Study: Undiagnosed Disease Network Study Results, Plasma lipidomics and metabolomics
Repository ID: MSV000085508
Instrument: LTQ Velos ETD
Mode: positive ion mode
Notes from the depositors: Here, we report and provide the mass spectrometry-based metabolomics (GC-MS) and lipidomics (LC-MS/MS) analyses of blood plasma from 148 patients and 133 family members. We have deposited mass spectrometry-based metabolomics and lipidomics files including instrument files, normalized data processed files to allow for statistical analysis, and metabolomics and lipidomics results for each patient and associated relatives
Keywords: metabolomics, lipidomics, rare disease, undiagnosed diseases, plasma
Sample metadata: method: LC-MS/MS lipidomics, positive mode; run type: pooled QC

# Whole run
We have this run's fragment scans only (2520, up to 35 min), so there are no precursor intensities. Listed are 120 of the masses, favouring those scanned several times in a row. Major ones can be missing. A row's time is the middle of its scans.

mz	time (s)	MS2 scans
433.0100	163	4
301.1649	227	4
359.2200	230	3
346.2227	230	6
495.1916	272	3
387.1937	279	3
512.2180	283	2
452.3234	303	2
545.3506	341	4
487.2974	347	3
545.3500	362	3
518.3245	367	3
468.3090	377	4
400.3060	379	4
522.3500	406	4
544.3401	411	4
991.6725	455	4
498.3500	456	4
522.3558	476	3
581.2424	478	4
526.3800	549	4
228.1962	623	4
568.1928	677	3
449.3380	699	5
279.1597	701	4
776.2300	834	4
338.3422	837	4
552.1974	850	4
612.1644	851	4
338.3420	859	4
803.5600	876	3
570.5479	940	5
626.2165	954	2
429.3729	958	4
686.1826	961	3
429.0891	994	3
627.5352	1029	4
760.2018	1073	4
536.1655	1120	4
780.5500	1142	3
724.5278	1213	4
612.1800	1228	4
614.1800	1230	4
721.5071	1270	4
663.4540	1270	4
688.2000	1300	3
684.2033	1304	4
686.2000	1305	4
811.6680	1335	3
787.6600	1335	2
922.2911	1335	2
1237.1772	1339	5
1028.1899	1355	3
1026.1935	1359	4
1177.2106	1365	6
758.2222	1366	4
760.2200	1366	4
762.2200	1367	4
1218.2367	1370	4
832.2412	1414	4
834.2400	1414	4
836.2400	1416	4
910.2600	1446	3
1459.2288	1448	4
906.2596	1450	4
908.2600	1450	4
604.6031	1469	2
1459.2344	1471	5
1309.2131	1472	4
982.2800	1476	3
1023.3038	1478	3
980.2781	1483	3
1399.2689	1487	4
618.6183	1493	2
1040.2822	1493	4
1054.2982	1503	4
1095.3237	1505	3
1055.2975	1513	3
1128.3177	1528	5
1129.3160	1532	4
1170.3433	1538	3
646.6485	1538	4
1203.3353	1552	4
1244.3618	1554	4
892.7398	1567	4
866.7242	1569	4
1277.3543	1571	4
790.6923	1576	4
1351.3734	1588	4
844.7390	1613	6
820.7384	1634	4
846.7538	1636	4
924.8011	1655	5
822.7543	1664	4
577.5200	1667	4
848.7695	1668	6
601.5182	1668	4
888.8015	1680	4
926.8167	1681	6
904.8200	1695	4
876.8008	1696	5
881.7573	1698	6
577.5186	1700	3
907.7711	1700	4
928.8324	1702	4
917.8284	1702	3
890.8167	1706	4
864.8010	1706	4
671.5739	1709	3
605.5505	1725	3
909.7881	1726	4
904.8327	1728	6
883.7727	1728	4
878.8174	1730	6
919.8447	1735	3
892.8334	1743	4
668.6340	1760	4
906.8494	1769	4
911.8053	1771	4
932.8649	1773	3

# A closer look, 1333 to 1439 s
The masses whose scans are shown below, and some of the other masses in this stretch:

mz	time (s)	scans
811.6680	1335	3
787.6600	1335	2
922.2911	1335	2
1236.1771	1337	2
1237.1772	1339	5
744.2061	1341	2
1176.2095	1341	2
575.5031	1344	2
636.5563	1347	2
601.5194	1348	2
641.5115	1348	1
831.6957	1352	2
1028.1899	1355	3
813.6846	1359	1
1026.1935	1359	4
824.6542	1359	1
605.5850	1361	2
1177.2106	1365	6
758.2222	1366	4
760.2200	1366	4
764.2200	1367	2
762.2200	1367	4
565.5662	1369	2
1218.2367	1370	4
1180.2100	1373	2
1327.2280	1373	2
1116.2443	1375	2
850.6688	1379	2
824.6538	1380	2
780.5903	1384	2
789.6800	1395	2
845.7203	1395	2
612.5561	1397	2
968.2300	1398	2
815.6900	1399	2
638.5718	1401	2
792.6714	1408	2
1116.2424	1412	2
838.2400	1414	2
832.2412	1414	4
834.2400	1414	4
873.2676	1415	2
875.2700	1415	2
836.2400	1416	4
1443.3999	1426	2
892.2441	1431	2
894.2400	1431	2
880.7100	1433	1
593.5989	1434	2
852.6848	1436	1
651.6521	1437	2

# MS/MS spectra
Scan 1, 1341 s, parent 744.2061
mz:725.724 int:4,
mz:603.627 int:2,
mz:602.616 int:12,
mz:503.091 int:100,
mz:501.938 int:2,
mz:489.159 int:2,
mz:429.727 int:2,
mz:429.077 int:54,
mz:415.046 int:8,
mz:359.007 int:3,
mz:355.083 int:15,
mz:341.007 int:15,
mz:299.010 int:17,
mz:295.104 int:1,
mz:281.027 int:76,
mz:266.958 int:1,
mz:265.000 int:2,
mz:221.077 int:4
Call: Reads as siloxane background ion. This scan alone may not settle the call. Estimated probability 0.93.

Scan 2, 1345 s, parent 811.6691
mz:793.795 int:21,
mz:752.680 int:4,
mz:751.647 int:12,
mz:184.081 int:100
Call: Best ion formula, uncertain: C47H92N2O6P+. This scan alone may not settle the call.

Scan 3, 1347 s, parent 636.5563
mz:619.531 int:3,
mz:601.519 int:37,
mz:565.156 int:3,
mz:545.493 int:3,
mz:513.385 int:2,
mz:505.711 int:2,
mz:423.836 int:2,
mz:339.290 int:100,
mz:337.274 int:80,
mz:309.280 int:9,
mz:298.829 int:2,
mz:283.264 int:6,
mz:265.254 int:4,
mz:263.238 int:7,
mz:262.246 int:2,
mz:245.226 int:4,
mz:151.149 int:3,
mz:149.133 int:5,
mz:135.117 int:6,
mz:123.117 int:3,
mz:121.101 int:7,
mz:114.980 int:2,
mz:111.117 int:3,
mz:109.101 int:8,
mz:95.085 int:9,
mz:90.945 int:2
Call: Lipid: DG 18:1_18:2 (C39H70O5, [M+NH4]+). Double-bond positions are not determined.
Peak formulas, by exact mass:
95.085 C7H11+
109.101 C8H13+
121.101 C9H13+
135.117 C10H15+
149.133 C11H17+
263.238 C18H31O+
265.254 C18H33O+
283.264 C18H35O2+
309.280 C20H37O2+
337.274 C21H37O3+
339.290 C21H39O3+
601.519 C39H69O4+ (loss of H2O + NH3)

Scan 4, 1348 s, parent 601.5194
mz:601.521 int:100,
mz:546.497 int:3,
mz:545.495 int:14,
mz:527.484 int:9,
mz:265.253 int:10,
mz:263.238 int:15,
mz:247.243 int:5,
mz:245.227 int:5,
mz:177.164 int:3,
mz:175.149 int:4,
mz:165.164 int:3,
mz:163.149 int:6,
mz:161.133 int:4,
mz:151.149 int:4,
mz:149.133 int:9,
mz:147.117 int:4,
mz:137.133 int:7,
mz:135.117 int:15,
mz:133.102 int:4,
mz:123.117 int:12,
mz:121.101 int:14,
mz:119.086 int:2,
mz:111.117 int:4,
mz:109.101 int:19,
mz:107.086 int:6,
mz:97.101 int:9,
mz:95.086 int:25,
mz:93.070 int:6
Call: Comes out with scan 3, and together they fit one molecule, C39H70O5, as [M+NH4]+ there and [M+H-H2O]+ here. That would make the ion C39H69O4+.
Peak formulas, by exact mass:
93.070 C7H9+
95.086 C7H11+
97.101 C7H13+
107.086 C8H11+
109.101 C8H13+
111.117 C8H15+
119.086 C9H11+
121.101 C9H13+
123.117 C9H15+
133.102 C10H13+
135.117 C10H15+
137.133 C10H17+
147.117 C11H15+
149.133 C11H17+
151.149 C11H19+
161.133 C12H17+
163.149 C12H19+
165.164 C12H21+
175.149 C13H19+
177.164 C13H21+
245.227 C18H29+
247.243 C18H31+
263.238 C18H31O+
265.253 C18H33O+
527.484 C36H63O2+ (loss of C3H6O2)
545.495 C36H65O3+ (loss of C3H4O)
601.521 C39H69O4+ (precursor)

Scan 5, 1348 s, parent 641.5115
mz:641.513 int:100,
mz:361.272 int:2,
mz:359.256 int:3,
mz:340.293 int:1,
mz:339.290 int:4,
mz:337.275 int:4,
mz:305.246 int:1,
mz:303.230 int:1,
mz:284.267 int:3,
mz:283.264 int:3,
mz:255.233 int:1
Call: Comes out with scan 3, and together they fit one molecule, C39H70O5, as [M+NH4]+ there and [M+Na]+ here. That would make the ion C39H70NaO5+.
Peak formulas, by exact mass:
255.233 C16H31O2+
283.264 C18H35O2+
303.230 C18H32NaO2+
305.246 C18H34NaO2+
337.275 C21H37O3+
339.290 C21H39O3+
359.256 C21H36NaO3+
641.513 C39H70NaO5+ (precursor)

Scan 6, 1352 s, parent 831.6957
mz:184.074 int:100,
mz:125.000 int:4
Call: Ion C47H96N2O7P+, likely [M+H]+ of C47H95N2O7P; structure open. Estimated probability 0.83.
Peak formulas, by exact mass:
125.000 C2H6O4P+
184.074 C5H15NO4P+

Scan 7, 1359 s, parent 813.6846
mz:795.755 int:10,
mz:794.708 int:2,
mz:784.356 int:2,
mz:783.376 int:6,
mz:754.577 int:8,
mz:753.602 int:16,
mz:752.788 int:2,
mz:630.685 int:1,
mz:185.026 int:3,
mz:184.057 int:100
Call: Best ion formula, uncertain: C47H94N2O6P+. This scan alone may not settle the call. Some main peaks are unassigned, so the spectrum may be mixed.

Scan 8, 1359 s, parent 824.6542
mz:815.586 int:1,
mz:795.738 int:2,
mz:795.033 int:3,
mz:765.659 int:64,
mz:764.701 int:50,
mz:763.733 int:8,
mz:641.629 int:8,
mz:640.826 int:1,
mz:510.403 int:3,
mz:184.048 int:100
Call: Best ion formula, uncertain: C48H91NO7P+. This scan alone may not settle the call.

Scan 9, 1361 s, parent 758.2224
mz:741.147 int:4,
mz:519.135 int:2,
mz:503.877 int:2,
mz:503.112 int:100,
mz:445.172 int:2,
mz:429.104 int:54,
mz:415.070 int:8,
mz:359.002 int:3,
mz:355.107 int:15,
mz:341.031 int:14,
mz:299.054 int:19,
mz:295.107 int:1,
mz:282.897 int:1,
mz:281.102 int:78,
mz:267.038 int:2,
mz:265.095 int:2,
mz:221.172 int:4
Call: Reads as siloxane background ion. This scan alone may not settle the call. Estimated probability 0.93.

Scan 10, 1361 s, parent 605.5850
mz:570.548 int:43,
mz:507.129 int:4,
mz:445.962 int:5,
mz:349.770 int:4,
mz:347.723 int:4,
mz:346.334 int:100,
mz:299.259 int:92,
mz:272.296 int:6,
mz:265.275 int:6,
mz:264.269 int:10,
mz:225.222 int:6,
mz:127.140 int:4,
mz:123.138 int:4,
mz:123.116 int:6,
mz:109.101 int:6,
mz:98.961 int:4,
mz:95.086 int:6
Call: Reads as inorganic or metal-containing ion. This scan alone may not settle the call. Estimated probability 0.78.

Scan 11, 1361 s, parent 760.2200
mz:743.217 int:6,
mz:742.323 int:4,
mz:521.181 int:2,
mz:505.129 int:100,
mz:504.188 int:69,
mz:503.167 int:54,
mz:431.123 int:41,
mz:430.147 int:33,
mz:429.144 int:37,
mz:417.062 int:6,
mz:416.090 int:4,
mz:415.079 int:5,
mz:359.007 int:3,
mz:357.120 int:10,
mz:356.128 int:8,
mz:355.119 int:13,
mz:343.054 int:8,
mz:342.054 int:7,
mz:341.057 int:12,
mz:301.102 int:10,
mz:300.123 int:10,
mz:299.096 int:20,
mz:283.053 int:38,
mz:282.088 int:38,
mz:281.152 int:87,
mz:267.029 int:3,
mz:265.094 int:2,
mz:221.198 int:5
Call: Reads as siloxane background ion. This scan alone may not settle the call. Estimated probability 0.93.

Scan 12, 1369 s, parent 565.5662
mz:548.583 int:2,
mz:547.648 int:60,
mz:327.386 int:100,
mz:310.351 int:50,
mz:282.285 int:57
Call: Best ion formula, uncertain: C36H73N2O2+. This scan alone may not settle the call. Some main peaks are unassigned, so the spectrum may be mixed.

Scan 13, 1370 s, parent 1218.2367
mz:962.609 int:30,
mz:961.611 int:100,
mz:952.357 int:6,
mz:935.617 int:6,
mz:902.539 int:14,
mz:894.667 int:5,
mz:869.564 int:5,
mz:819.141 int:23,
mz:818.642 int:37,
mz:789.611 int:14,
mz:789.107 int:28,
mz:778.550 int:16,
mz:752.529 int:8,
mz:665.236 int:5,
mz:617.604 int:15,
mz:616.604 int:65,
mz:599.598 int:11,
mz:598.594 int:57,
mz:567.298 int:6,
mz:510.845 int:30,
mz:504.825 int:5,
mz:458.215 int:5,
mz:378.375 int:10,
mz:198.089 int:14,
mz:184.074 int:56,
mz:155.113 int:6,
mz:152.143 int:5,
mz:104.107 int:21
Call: Low-mass fragments fit 152.143 C10H18N+, 104.107 C5H14NO+. Possible markers: 104.107 (choline).

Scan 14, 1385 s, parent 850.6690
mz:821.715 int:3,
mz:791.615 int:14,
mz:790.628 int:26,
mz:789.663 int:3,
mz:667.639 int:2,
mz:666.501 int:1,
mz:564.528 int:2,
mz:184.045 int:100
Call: Composition C50H93NO7P+; not identified further. This scan alone may not settle the call.

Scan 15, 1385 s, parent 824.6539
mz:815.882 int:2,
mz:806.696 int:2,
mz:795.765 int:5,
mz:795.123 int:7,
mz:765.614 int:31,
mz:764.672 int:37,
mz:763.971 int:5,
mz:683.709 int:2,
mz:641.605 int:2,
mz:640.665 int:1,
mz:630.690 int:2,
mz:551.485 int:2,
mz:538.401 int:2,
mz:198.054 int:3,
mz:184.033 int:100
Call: Best ion formula, uncertain: C48H91NO7P+. This scan alone may not settle the call.

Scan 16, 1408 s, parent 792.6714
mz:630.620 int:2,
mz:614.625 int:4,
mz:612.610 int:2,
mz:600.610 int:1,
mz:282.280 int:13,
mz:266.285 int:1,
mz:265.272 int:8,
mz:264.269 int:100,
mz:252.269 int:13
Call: Probably HexCer 42:2;O2, C48H91NO8, as [M+H-H2O]+. Estimated probability 0.82.
Peak formulas, by exact mass:
252.269 C17H34N+
264.269 C18H34N+
282.280 C18H36NO+
614.625 C42H80NO+

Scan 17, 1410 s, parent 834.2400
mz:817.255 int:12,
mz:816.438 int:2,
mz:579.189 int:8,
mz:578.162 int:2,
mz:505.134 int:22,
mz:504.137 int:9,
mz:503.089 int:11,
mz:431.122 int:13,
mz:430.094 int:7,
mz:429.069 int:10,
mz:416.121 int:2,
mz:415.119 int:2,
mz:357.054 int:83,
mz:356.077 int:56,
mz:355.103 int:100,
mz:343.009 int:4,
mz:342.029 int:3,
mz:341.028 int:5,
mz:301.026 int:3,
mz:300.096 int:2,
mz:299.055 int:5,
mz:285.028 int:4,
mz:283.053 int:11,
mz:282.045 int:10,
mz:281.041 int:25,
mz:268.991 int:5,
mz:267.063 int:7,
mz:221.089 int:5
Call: Reads as siloxane background ion. This scan alone may not settle the call. Estimated probability 0.93.

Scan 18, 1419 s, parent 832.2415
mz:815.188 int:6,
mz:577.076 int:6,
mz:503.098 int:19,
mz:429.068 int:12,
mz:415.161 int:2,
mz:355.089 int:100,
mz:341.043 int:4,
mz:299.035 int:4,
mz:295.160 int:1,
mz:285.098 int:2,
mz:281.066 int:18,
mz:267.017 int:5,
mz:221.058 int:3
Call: Reads as siloxane background ion. This scan alone may not settle the call. Estimated probability 0.93.

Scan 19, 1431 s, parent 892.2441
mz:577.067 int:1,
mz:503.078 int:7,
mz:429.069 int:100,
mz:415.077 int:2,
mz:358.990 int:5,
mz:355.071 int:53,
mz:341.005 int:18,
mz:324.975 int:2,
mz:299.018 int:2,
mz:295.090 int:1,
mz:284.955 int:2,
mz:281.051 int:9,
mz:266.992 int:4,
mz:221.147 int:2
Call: Reads as siloxane background ion. This scan alone may not settle the call. Estimated probability 0.93.

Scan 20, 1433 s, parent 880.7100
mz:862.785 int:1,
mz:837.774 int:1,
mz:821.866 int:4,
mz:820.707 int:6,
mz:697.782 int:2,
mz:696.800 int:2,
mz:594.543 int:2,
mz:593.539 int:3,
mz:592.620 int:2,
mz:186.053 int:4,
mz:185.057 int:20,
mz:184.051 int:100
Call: Best ion formula, uncertain: C52H99NO7P+. This scan alone may not settle the call. Estimated probability 0.78.

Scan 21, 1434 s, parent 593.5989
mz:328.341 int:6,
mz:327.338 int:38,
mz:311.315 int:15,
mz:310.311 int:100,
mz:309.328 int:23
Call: Likely CCCCCCCCCCCCCCCCCC(=O)NCCNC(=O)CCCCCCCCCCCCCCCCC or a close isomer (C38H76N2O2, [M+H]+). Estimated probability 0.75.
Peak formulas, by exact mass:
309.328 C20H41N2+
310.311 C20H40NO+
327.338 C20H43N2O+

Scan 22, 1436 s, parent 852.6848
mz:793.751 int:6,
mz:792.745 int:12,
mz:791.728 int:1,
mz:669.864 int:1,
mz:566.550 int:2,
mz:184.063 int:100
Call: Best ion formula, uncertain: C50H95NO7P+. This scan alone may not settle the call. Some main peaks are unassigned, so the spectrum may be mixed.

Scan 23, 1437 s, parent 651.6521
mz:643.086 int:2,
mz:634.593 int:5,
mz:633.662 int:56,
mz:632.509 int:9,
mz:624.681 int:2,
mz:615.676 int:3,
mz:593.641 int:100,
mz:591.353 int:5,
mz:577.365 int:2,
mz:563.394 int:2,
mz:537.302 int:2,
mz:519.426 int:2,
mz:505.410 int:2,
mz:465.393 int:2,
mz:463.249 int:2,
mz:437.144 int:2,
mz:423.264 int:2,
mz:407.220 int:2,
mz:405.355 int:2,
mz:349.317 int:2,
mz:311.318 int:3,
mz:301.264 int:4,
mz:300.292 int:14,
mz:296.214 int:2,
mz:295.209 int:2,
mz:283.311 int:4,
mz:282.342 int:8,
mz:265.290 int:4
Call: Reads as inorganic or metal-containing ion. This scan alone may not settle the call. Estimated probability 0.78.

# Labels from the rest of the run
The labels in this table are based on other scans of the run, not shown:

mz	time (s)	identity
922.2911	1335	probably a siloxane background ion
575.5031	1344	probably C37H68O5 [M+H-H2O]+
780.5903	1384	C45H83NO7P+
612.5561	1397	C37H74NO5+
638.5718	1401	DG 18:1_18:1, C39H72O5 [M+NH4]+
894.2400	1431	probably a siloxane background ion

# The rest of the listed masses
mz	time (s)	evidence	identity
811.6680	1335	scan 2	tentatively C47H92N2O6P+
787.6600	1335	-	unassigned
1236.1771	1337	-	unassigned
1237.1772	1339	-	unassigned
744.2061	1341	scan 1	probably a siloxane background ion
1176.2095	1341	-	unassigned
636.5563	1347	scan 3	DG 18:1_18:2, C39H70O5 [M+NH4]+
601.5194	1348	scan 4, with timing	probably [M+H-H2O]+ of the molecule that gives 636.5563 (DG 18:1_18:2)
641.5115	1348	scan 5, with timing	probably [M+Na]+ of the molecule that gives 636.5563 (DG 18:1_18:2)
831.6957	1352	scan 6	probably C47H95N2O7P [M+H]+
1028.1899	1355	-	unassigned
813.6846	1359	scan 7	tentatively C47H94N2O6P+ (the spectrum may be mixed)
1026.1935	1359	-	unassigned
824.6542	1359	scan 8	tentatively C48H91NO7P+
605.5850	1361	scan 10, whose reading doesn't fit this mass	unassigned
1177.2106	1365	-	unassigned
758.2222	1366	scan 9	probably a siloxane background ion
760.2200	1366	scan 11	probably a siloxane background ion
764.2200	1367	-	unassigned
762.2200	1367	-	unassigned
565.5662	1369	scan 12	tentatively C36H73N2O2+ (the spectrum may be mixed)
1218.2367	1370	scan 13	unassigned
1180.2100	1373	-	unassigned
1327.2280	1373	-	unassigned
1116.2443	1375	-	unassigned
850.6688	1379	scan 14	probably C50H93NO7P+
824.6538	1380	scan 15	tentatively C48H91NO7P+
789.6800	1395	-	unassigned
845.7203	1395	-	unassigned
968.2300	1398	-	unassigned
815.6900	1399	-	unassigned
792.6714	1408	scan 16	likely HexCer 42:2;O2, C48H91NO8 [M+H-H2O]+
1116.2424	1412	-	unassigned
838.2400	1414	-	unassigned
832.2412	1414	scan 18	probably a siloxane background ion
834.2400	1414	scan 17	probably a siloxane background ion
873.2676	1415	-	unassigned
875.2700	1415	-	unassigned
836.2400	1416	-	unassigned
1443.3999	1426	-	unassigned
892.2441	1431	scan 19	probably a siloxane background ion
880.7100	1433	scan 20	tentatively C52H99NO7P+
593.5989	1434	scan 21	likely CCCCCCCCCCCCCCCCCC(=O)NCCNC(=O)CCCCCCCCCCCCCCCCC or an isomer, C38H76N2O2 [M+H]+, usually a lab contaminant
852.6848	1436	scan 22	tentatively C50H95NO7P+ (the spectrum may be mixed)
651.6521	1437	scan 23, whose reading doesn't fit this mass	unassigned

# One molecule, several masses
- At 1347 s, 3 masses probably come from one molecule, DG 18:1_18:2 (C39H70O5): 636.5563 [M+NH4]+, 641.5115 [M+Na]+ and 601.5194 [M+H-H2O]+.